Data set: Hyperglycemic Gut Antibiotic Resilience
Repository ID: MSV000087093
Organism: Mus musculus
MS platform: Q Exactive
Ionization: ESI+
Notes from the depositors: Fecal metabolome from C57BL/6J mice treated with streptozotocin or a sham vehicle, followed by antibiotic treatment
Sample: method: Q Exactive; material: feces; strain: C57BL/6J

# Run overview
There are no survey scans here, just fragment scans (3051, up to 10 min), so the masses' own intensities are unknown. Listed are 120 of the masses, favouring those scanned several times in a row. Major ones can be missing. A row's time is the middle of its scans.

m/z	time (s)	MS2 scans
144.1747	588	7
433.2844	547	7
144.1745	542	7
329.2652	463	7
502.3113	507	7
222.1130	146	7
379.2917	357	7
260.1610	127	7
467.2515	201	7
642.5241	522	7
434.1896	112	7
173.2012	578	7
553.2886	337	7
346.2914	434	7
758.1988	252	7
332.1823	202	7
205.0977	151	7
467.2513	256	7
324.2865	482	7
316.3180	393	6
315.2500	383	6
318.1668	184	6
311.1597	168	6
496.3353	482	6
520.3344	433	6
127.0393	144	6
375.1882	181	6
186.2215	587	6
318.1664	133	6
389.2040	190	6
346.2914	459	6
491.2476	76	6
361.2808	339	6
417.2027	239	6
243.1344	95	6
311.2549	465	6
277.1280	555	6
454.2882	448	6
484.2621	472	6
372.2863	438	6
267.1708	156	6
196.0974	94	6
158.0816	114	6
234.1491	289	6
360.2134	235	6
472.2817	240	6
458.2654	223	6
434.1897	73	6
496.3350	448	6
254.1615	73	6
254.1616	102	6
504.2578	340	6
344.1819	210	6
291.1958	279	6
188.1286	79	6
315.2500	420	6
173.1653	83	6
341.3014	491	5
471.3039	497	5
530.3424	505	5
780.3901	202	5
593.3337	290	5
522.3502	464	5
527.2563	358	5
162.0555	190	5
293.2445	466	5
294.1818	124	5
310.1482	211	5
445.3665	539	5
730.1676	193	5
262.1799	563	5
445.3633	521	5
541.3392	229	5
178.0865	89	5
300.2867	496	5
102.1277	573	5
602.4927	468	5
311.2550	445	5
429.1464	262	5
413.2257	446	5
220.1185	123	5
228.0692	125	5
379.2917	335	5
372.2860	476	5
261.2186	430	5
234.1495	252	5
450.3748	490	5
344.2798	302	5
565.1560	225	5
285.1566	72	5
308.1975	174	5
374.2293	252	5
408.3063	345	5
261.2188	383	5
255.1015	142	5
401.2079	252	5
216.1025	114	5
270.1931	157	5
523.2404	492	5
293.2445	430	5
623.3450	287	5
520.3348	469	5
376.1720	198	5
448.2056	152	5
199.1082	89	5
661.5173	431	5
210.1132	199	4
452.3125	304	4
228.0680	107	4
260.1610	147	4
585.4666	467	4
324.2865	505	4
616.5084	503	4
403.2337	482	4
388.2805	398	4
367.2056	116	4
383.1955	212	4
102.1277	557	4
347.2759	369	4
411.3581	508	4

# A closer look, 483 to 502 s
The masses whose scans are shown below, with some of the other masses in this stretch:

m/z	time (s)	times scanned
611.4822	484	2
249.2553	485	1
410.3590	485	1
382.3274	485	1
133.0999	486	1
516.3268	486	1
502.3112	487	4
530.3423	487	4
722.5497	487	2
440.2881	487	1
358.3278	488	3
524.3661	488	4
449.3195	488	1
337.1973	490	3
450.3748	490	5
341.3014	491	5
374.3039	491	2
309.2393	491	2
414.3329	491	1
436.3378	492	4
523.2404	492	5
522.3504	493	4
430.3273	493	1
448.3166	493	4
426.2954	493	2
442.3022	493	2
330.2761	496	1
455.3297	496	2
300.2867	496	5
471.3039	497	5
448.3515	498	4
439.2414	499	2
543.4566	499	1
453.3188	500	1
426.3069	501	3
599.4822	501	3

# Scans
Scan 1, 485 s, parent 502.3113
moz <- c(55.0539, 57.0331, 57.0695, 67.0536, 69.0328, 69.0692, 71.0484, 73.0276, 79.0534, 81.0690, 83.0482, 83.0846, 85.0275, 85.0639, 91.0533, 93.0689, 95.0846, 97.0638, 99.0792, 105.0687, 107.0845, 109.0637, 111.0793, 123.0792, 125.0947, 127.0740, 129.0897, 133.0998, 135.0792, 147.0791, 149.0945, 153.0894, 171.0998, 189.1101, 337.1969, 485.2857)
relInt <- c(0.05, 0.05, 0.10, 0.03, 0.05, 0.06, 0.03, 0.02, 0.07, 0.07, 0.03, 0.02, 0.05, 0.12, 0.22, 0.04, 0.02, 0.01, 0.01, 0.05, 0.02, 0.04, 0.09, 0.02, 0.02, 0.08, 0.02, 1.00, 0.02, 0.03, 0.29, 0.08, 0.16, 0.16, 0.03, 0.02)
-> Level 3: C29H40O6 | [M+NH4]+ | c1(C2OC(C(O)CO)C3OC(c4ccc(CCC)cc4)OC(CCC)C3O2)ccc(CCC)cc1 or isomer.
Peak formulas, by exact mass:
  485.2857 = C29H41O6+ (loss of NH3)
  189.1101 = C9H17O4+
  171.0998 = C9H15O3+
  153.0894 = C9H13O2+
  149.0945 = C10H13O+
  147.0791 = C10H11O+
  133.0998 = C10H13+
  109.0637 = C7H9O+
  105.0687 = C8H9+
  91.0533 = C7H7+
  85.0639 = C5H9O+
  79.0534 = C6H7+

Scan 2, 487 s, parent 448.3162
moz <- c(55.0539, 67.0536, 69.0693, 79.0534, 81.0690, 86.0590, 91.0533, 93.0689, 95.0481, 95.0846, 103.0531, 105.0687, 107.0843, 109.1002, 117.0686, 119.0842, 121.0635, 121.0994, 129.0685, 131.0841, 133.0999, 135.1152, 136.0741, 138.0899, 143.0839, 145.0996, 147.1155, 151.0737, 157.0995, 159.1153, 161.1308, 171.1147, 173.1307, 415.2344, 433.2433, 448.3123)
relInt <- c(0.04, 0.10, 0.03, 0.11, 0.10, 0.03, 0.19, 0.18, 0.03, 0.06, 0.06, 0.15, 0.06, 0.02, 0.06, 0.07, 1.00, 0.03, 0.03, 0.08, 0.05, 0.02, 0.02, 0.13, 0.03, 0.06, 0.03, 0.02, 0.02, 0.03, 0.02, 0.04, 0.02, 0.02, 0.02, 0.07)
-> C28H43NNaO2+; most likely C28H43NO2 as [M+Na]+. No structure assigned.

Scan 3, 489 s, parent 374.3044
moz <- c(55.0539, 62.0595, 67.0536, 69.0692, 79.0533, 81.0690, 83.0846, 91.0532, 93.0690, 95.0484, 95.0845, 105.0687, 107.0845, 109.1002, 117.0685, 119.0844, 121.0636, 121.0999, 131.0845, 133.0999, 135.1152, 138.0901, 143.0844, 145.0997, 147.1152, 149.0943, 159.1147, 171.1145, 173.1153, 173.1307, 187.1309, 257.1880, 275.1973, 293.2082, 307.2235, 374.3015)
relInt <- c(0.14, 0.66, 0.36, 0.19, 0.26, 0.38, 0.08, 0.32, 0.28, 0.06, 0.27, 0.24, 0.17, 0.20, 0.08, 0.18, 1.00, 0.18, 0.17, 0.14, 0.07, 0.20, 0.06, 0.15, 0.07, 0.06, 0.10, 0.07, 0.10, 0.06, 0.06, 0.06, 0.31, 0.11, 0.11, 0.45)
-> N-acylethanolamine; NAE 22:5; C24H39NO2; [M+H]+.
Peak formulas, by exact mass:
  374.3015 = precursor
  275.1973 = C18H27O2+ (loss of C6H13N)
  257.1880 = C18H25O+
  173.1307 = C13H17+
  149.0943 = C10H13O+
  147.1152 = C11H15+
  145.0997 = C11H13+
  143.0844 = C11H11+
  138.0901 = C8H12NO+
  135.1152 = C10H15+
  133.0999 = C10H13+
  131.0845 = C10H11+
  121.0999 = C9H13+
  121.0636 = C8H9O+
  119.0844 = C9H11+
  117.0685 = C9H9+
  109.1002 = C8H13+
  107.0845 = C8H11+
  105.0687 = C8H9+
  95.0845 = C7H11+
  95.0484 = C6H7O+
  93.0690 = C7H9+
  91.0532 = C7H7+
  83.0846 = C6H11+
  81.0690 = C6H9+
  79.0533 = C6H7+
  69.0692 = C5H9+
  67.0536 = C5H7+
  62.0595 = C2H8NO+
  55.0539 = C4H7+

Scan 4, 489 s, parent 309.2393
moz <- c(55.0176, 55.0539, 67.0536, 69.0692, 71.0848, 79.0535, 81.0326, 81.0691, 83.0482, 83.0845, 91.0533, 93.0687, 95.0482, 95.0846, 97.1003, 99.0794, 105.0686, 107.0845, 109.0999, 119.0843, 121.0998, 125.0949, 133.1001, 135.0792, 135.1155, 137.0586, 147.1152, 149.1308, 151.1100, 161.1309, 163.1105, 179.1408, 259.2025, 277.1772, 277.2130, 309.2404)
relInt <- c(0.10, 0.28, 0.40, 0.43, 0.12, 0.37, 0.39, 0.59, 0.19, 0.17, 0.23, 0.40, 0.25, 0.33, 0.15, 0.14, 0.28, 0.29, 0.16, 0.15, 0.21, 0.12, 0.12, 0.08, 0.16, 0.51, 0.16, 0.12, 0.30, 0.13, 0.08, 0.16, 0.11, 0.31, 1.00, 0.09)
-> A weak lead: FA 18:3;O methyl ester, C19H32O3, [M+H]+. This scan alone may not settle the call.
Peak formulas, by exact mass:
  309.2404 = precursor
  277.2130 = C18H29O2+ (loss of CH4O)
  259.2025 = C18H27O+
  163.1105 = C11H15O+
  161.1309 = C12H17+
  151.1100 = C10H15O+
  149.1308 = C11H17+
  147.1152 = C11H15+
  137.0586 = C8H9O2+
  135.1155 = C10H15+
  135.0792 = C9H11O+
  133.1001 = C10H13+
  125.0949 = C8H13O+
  121.0998 = C9H13+
  119.0843 = C9H11+
  109.0999 = C8H13+
  107.0845 = C8H11+
  105.0686 = C8H9+
  99.0794 = C6H11O+
  97.1003 = C7H13+
  95.0846 = C7H11+
  95.0482 = C6H7O+
  93.0687 = C7H9+
  91.0533 = C7H7+
  83.0845 = C6H11+
  83.0482 = C5H7O+
  81.0691 = C6H9+
  81.0326 = C5H5O+
  79.0535 = C6H7+
  71.0848 = C5H11+
  69.0692 = C5H9+
  67.0536 = C5H7+
  55.0539 = C4H7+
  55.0176 = C3H3O+

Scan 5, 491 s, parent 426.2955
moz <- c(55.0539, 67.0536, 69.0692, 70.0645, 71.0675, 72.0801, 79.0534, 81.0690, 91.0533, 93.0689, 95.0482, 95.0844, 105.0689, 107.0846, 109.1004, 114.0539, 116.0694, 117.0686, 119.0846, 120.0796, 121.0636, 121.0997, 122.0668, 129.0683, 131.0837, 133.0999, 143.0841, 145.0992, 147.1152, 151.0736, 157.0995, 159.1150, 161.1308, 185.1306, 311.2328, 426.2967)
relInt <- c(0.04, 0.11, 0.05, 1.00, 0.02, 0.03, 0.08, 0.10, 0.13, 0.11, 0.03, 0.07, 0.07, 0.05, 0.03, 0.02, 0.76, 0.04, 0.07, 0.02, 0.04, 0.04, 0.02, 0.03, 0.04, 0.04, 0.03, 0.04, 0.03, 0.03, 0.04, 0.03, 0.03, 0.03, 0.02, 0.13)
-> C27H40NO3+; most likely C27H39NO3 as [M+H]+. No structure assigned. Class: Carboxylic acids and derivatives. This scan alone may not settle the call.
Peak formulas, by exact mass:
  426.2967 = precursor
  133.0999 = C10H13+
  119.0846 = C9H11+
  116.0694 = C5H10NO2+
  107.0846 = C8H11+
  105.0689 = C8H9+
  95.0844 = C7H11+
  93.0689 = C7H9+
  91.0533 = C7H7+
  81.0690 = C6H9+
  79.0534 = C6H7+
  70.0645 = C4H8N+
  69.0692 = C5H9+
  67.0536 = C5H7+

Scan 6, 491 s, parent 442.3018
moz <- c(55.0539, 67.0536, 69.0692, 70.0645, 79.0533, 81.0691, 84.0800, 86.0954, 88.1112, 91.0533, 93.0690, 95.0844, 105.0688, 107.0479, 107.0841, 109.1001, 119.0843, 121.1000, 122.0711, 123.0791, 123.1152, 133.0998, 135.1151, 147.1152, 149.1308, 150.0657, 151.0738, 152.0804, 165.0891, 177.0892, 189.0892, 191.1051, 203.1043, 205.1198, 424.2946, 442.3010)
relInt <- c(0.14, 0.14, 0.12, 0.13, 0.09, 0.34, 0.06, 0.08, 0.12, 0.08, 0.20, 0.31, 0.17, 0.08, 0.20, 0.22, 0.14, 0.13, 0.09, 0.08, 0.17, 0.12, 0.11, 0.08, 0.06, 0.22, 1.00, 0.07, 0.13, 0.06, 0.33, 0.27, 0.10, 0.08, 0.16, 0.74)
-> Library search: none. Tentative formulas, best first: C20H44NO9+ 0.70. Assuming C20H44NO9+: fragment formulas: 424.2946 C20H42NO8+, 203.1043 C13H15O2+, 191.1051 C12H15O2+, 189.0892 C12H13O2+, 177.0892 C11H13O2+, 165.0891 C10H13O2+, 151.0738 C9H11O2+, 149.1308 C11H17+, 147.1152 C11H15+, 135.1151 C10H15+, 133.0998 C10H13+, 123.1152 C9H15+, 123.0791 C8H11O+, 121.1000 C9H13+, 119.0843 C9H11+, 109.1001 C8H13+, 107.0841 C8H11+, 107.0479 C7H7O+, 105.0688 C8H9+, 95.0844 C7H11+, 93.0690 C7H9+, 91.0533 C7H7+, 88.1112 C5H14N+, 86.0954 C5H12N+, 84.0800 C5H10N+, 81.0691 C6H9+, 79.0533 C6H7+, 70.0645 C4H8N+, 69.0692 C5H9+, 67.0536 C5H7+, 55.0539 C4H7+. Precursor loses H2O to 424.2946.

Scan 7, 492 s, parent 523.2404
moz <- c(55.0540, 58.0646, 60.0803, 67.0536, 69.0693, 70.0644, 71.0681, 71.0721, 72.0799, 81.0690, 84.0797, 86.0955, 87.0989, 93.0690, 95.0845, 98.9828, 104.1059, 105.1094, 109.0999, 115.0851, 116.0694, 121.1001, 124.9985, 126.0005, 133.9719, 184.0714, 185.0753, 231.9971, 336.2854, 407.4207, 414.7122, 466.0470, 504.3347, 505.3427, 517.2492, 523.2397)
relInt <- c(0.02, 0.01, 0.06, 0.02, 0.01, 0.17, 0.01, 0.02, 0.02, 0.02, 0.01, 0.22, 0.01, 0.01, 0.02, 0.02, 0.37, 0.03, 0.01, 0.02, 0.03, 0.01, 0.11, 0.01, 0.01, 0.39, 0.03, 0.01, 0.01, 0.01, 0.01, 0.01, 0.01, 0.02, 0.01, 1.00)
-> Appears at about the same time as scan 1, and the two masses fit one molecule, C29H40O6, as [M+NH4]+ there and [M+K]+ here. From this scan alone: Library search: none. No confident formula. Fragments with one fitting formula: 116.0694 C5H10NO2+, 115.0851 C5H11N2O+, 104.1059 C5H14NO+, 86.0955 C5H12N+, 70.0644 C4H8N+, 60.0803 C3H10N+. Possible markers: 104.1059 (choline), 70.0644 (proline immonium).

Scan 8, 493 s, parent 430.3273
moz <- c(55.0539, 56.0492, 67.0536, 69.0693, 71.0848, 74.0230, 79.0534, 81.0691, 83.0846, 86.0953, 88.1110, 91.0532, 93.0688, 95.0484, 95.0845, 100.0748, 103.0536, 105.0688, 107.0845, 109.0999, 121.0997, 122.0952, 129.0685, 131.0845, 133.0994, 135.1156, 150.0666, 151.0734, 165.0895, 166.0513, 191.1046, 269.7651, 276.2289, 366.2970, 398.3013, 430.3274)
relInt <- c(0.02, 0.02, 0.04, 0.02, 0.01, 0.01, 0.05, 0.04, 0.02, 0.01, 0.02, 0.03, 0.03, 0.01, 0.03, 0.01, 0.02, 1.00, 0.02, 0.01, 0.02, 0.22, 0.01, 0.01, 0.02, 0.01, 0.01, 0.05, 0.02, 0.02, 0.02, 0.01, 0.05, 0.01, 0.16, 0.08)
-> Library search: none. Tentative formulas, best first: C22H44N3O5+ 0.22; C27H44NO3+ 0.11. Precursor loses CH4O to 398.3013.

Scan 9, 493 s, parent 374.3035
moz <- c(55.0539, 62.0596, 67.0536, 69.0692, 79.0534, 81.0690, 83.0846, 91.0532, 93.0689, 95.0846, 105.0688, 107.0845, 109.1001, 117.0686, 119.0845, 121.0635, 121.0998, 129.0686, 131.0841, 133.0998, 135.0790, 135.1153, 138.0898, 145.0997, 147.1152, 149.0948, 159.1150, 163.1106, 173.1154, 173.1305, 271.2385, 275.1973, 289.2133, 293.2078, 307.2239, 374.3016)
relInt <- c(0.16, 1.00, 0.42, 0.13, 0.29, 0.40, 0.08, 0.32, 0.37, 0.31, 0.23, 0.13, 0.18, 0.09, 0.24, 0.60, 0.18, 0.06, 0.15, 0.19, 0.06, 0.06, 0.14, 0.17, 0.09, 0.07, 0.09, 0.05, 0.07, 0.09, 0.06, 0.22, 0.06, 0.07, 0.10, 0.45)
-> Ion formula probably C22H41NNaO2+. Another ion of the same compound would help confirm this.
Peak formulas, by exact mass:
  374.3016 = precursor
  289.2133 = C17H30NaO2+ (loss of C5H11N)
  275.1973 = C16H28NaO2+ (loss of C6H13N)
  83.0846 = C6H11+
  69.0692 = C5H9+
  62.0596 = C2H8NO+
  55.0539 = C4H7+

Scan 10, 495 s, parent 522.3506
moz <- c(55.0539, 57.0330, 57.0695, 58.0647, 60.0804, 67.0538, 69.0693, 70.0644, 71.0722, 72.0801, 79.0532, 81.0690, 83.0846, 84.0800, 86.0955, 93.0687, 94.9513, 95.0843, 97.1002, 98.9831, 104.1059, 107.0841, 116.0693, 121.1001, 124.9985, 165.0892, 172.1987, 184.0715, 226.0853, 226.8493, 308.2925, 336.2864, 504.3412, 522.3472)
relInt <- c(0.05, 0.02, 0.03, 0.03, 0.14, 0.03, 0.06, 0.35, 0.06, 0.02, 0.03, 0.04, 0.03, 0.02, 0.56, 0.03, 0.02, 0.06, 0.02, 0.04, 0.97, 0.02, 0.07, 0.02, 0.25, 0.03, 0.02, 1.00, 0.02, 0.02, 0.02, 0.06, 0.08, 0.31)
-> Ion formula C26H53NO7P+; adduct and structure open.
Peak formulas, by exact mass:
  504.3412 = C26H51NO6P+ (loss of H2O)
  336.2864 = C21H38NO2+
  184.0715 = C5H15NO4P+
  124.9985 = C2H6O4P+
  116.0693 = C5H10NO2+
  104.1059 = C5H14NO+
  95.0843 = C7H11+
  86.0955 = C5H12N+
  81.0690 = C6H9+
  70.0644 = C4H8N+
  69.0693 = C5H9+
  60.0804 = C3H10N+
  55.0539 = C4H7+

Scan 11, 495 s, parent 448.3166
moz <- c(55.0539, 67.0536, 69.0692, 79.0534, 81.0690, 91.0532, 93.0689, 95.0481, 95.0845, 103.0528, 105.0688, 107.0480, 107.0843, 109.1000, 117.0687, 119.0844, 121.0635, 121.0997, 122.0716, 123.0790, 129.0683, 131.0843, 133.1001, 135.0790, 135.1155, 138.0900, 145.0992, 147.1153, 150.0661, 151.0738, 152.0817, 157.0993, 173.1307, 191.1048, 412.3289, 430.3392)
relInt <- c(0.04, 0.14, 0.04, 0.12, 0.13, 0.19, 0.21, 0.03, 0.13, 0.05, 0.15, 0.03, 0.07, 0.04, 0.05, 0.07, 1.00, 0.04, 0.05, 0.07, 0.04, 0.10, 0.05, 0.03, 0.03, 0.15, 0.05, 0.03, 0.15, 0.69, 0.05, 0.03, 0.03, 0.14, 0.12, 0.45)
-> Ion formula probably C30H42NO2+. This scan alone may not settle the call.
Peak formulas, by exact mass:
  191.1048 = C12H15O2+
  151.0738 = C9H11O2+
  145.0992 = C11H13+
  138.0900 = C8H12NO+
  133.1001 = C10H13+
  131.0843 = C10H11+
  123.0790 = C8H11O+
  121.0635 = C8H9O+
  119.0844 = C9H11+
  117.0687 = C9H9+
  109.1000 = C8H13+
  107.0843 = C8H11+
  105.0688 = C8H9+
  103.0528 = C8H7+
  95.0845 = C7H11+
  93.0689 = C7H9+
  91.0532 = C7H7+
  81.0690 = C6H9+
  79.0534 = C6H7+
  67.0536 = C5H7+
  55.0539 = C4H7+

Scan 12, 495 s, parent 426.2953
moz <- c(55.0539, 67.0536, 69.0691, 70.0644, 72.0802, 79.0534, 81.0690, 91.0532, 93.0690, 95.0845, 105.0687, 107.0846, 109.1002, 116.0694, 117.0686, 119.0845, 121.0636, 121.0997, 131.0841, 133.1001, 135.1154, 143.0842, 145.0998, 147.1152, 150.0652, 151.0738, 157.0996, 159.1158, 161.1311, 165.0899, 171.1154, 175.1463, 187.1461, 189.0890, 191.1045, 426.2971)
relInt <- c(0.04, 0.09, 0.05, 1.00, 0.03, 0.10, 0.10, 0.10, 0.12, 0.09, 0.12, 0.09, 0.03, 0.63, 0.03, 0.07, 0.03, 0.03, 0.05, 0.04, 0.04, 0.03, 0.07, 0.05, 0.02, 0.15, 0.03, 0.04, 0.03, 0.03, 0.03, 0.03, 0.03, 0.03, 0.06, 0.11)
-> C27H40NO3+; most likely C27H39NO3 as [M+H]+. No structure assigned. Class: Carboxylic acids and derivatives.
Peak formulas, by exact mass:
  426.2971 = precursor
  191.1045 = C12H15O2+
  151.0738 = C9H11O2+
  147.1152 = C11H15+
  145.0998 = C11H13+
  135.1154 = C10H15+
  133.1001 = C10H13+
  131.0841 = C10H11+
  119.0845 = C9H11+
  116.0694 = C5H10NO2+
  107.0846 = C8H11+
  105.0687 = C8H9+
  95.0845 = C7H11+
  93.0690 = C7H9+
  91.0532 = C7H7+
  81.0690 = C6H9+
  79.0534 = C6H7+
  70.0644 = C4H8N+
  69.0691 = C5H9+
  67.0536 = C5H7+
  55.0539 = C4H7+

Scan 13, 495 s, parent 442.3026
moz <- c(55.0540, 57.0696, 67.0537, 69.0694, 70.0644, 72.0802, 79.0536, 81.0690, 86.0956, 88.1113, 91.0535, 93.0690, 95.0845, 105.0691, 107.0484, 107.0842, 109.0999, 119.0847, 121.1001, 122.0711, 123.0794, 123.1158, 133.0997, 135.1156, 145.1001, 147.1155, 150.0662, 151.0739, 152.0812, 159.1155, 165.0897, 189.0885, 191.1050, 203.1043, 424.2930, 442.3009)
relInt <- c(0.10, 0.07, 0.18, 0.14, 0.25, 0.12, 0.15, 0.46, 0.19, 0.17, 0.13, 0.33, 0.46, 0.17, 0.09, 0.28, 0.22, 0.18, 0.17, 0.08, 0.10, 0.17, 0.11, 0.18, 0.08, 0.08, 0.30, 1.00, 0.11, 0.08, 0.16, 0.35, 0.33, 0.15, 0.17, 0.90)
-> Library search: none. Tentative formulas, best first: C20H44NO9+ 0.70. Assuming C20H44NO9+: fragments: 424.2930 C20H42NO8+, 203.1043 C13H15O2+, 191.1050 C12H15O2+, 165.0897 C10H13O2+, 159.1155 C12H15+, 151.0739 C9H11O2+, 147.1155 C11H15+, 145.1001 C11H13+, 135.1156 C10H15+, 133.0997 C10H13+, 123.1158 C9H15+, 123.0794 C8H11O+, 121.1001 C9H13+, 119.0847 C9H11+, 109.0999 C8H13+, 107.0842 C8H11+, 107.0484 C7H7O+, 105.0691 C8H9+, 95.0845 C7H11+, 93.0690 C7H9+, 91.0535 C7H7+, 88.1113 C5H14N+, 86.0956 C5H12N+, 81.0690 C6H9+, 79.0536 C6H7+, 72.0802 C4H10N+, 70.0644 C4H8N+, 69.0694 C5H9+, 67.0537 C5H7+, 57.0696 C4H9+, 55.0540 C4H7+. Precursor loses H2O to 424.2930.

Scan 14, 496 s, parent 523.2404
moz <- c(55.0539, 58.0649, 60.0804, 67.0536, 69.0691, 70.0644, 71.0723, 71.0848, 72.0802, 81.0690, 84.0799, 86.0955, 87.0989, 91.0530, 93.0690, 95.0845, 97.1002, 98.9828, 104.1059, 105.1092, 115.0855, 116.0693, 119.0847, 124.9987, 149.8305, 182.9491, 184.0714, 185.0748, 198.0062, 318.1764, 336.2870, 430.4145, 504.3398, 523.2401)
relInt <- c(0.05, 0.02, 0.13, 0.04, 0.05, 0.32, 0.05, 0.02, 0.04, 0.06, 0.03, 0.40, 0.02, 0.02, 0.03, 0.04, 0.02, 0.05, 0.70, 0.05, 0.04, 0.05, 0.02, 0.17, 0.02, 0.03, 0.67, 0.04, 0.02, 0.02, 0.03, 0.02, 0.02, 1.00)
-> Elutes with scan 1, and the two masses fit one molecule, C29H40O6, as [M+NH4]+ there and [M+K]+ here. Going by this scan only: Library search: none. No confident formula. Fragments with one fitting formula: 116.0693 C5H10NO2+, 115.0855 C5H11N2O+, 104.1059 C5H14NO+, 86.0955 C5H12N+, 72.0802 C4H10N+, 70.0644 C4H8N+, 69.0691 C5H9+, 60.0804 C3H10N+, 55.0539 C4H7+. Possible markers: 104.1059 (choline), 70.0644 (proline immonium).

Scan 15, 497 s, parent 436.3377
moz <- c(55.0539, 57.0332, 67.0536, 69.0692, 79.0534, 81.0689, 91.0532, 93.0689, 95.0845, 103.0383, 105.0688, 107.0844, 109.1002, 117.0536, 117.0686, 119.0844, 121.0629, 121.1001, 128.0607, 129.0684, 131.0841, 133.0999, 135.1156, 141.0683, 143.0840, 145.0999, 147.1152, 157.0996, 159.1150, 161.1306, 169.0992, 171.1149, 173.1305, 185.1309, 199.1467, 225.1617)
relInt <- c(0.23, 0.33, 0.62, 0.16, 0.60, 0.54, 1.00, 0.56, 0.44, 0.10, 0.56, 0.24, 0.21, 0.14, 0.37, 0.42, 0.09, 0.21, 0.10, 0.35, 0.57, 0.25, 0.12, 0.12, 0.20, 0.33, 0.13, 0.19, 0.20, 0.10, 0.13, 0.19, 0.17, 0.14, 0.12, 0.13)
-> A weak lead: MG 23:5, C26H42O4, [M+NH4]+. This scan alone may not settle the call.
Peak formulas, by exact mass:
  225.1617 = C17H21+
  199.1467 = C15H19+
  185.1309 = C14H17+
  173.1305 = C13H17+
  171.1149 = C13H15+
  169.0992 = C13H13+
  161.1306 = C12H17+
  159.1150 = C12H15+
  157.0996 = C12H13+
  147.1152 = C11H15+
  145.0999 = C11H13+
  143.0840 = C11H11+
  141.0683 = C11H9+
  135.1156 = C10H15+
  133.0999 = C10H13+
  131.0841 = C10H11+
  129.0684 = C10H9+
  121.1001 = C9H13+
  121.0629 = C8H9O+
  119.0844 = C9H11+
  117.0686 = C9H9+
  117.0536 = C5H9O3+
  109.1002 = C8H13+
  107.0844 = C8H11+
  105.0688 = C8H9+
  103.0383 = C4H7O3+
  95.0845 = C7H11+
  93.0689 = C7H9+
  91.0532 = C7H7+
  81.0689 = C6H9+
  79.0534 = C6H7+
  69.0692 = C5H9+
  67.0536 = C5H7+
  57.0332 = C3H5O+
  55.0539 = C4H7+

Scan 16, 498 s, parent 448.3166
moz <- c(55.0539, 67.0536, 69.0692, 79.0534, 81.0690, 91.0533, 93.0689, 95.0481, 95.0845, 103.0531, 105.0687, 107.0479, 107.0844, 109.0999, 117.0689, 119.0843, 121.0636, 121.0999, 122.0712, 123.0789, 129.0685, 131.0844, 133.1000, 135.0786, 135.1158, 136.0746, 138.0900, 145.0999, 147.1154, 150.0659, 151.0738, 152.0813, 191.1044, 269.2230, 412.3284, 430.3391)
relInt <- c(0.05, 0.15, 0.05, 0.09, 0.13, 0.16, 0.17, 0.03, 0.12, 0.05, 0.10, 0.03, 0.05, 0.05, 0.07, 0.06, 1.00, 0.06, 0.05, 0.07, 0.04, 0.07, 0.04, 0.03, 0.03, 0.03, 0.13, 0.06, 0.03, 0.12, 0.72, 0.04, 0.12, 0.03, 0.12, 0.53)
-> C28H43NNaO2+; most likely C28H43NO2 as [M+Na]+. No structure assigned. This scan alone may not settle the call.
Peak formulas, by exact mass:
  69.0692 = C5H9+
  55.0539 = C4H7+

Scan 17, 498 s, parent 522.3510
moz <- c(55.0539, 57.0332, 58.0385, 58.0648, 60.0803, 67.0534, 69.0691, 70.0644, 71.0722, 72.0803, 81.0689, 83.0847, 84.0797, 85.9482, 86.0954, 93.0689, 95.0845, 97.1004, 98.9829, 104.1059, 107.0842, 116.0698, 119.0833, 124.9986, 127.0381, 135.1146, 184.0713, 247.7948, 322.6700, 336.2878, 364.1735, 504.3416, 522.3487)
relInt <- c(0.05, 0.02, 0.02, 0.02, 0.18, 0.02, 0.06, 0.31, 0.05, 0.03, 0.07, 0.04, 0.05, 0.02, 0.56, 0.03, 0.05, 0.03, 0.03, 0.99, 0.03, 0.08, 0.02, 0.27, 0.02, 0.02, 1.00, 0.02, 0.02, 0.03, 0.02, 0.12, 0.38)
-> Ion formula C26H53NO7P+; adduct and structure open. Class: Glycerophospholipids. This scan alone may not settle the call.
Peak formulas, by exact mass:
  504.3416 = C26H51NO6P+ (loss of H2O)
  184.0713 = C5H15NO4P+
  124.9986 = C2H6O4P+
  116.0698 = C5H10NO2+
  104.1059 = C5H14NO+
  95.0845 = C7H11+
  86.0954 = C5H12N+
  84.0797 = C5H10N+
  83.0847 = C6H11+
  81.0689 = C6H9+
  70.0644 = C4H8N+
  69.0691 = C5H9+
  60.0803 = C3H10N+
  55.0539 = C4H7+

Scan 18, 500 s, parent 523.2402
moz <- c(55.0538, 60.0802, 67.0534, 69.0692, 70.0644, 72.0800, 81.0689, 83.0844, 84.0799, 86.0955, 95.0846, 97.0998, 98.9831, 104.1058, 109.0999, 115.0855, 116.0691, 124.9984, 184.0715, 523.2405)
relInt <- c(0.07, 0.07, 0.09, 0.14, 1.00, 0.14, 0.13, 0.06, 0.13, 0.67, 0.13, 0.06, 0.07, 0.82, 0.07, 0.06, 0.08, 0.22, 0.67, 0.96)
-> This mass peaks at the same time as that of scan 1, and together they fit one molecule, C29H40O6, as [M+NH4]+ there and [M+K]+ here. Going by this scan only: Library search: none. No confident formula. Fragments with one fitting formula: 116.0691 C5H10NO2+, 115.0855 C5H11N2O+, 104.1058 C5H14NO+, 97.0998 C7H13+, 86.0955 C5H12N+, 84.0799 C5H10N+, 83.0844 C6H11+, 72.0800 C4H10N+, 70.0644 C4H8N+, 69.0692 C5H9+, 60.0802 C3H10N+, 55.0538 C4H7+. Possible markers: 104.1058 (choline), 70.0644 (proline immonium).

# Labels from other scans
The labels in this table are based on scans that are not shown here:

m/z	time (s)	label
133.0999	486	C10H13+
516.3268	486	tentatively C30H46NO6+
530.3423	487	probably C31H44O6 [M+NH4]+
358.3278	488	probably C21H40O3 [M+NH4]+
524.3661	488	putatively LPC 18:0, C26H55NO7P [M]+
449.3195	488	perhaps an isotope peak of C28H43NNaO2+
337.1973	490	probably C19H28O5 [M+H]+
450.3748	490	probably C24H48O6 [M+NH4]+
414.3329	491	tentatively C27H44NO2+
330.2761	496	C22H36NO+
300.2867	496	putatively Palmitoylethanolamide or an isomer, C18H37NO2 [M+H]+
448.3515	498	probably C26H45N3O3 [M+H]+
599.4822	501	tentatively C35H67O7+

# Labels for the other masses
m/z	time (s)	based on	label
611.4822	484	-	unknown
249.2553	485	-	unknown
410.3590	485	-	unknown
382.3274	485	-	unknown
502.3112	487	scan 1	tentatively CCCc1ccc(C2OC(C(O)CO)C3OC(c4ccc(CCC)cc4)OC(CCC)C3O2)cc1 or an isomer, C29H40O6 [M+NH4]+
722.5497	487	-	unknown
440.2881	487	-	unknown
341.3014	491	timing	probably [M+H]+ of the molecule that gives 358.3278 (C21H40O3)
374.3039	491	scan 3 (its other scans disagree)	NAE 22:5, C24H39NO2 [M+H]+
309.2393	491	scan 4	tentatively FA 18:3;O methyl ester, C19H32O3 [M+H]+
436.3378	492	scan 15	tentatively MG 23:5, C26H42O4 [M+NH4]+
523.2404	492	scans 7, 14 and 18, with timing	probably [M+K]+ of the molecule that gives 502.3112 (C29H40O6)
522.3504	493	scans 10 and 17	C26H53NO7P+
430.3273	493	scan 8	unknown
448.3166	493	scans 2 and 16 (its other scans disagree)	probably C28H43NO2 [M+Na]+
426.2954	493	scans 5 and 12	probably C27H39NO3 [M+H]+
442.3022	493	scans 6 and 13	unknown
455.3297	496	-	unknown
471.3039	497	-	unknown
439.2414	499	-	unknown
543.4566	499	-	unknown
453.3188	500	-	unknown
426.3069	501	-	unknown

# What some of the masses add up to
- At 487 s, 2 masses probably come from one molecule, tentatively CCCc1ccc(C2OC(C(O)CO)C3OC(c4ccc(CCC)cc4)OC(CCC)C3O2)cc1 or an isomer (C29H40O6): 502.3112 [M+NH4]+ and 523.2404 [M+K]+.
- At 488 s, 2 masses probably come from one molecule, C21H40O3: 358.3278 [M+NH4]+ and 341.3014 [M+H]+.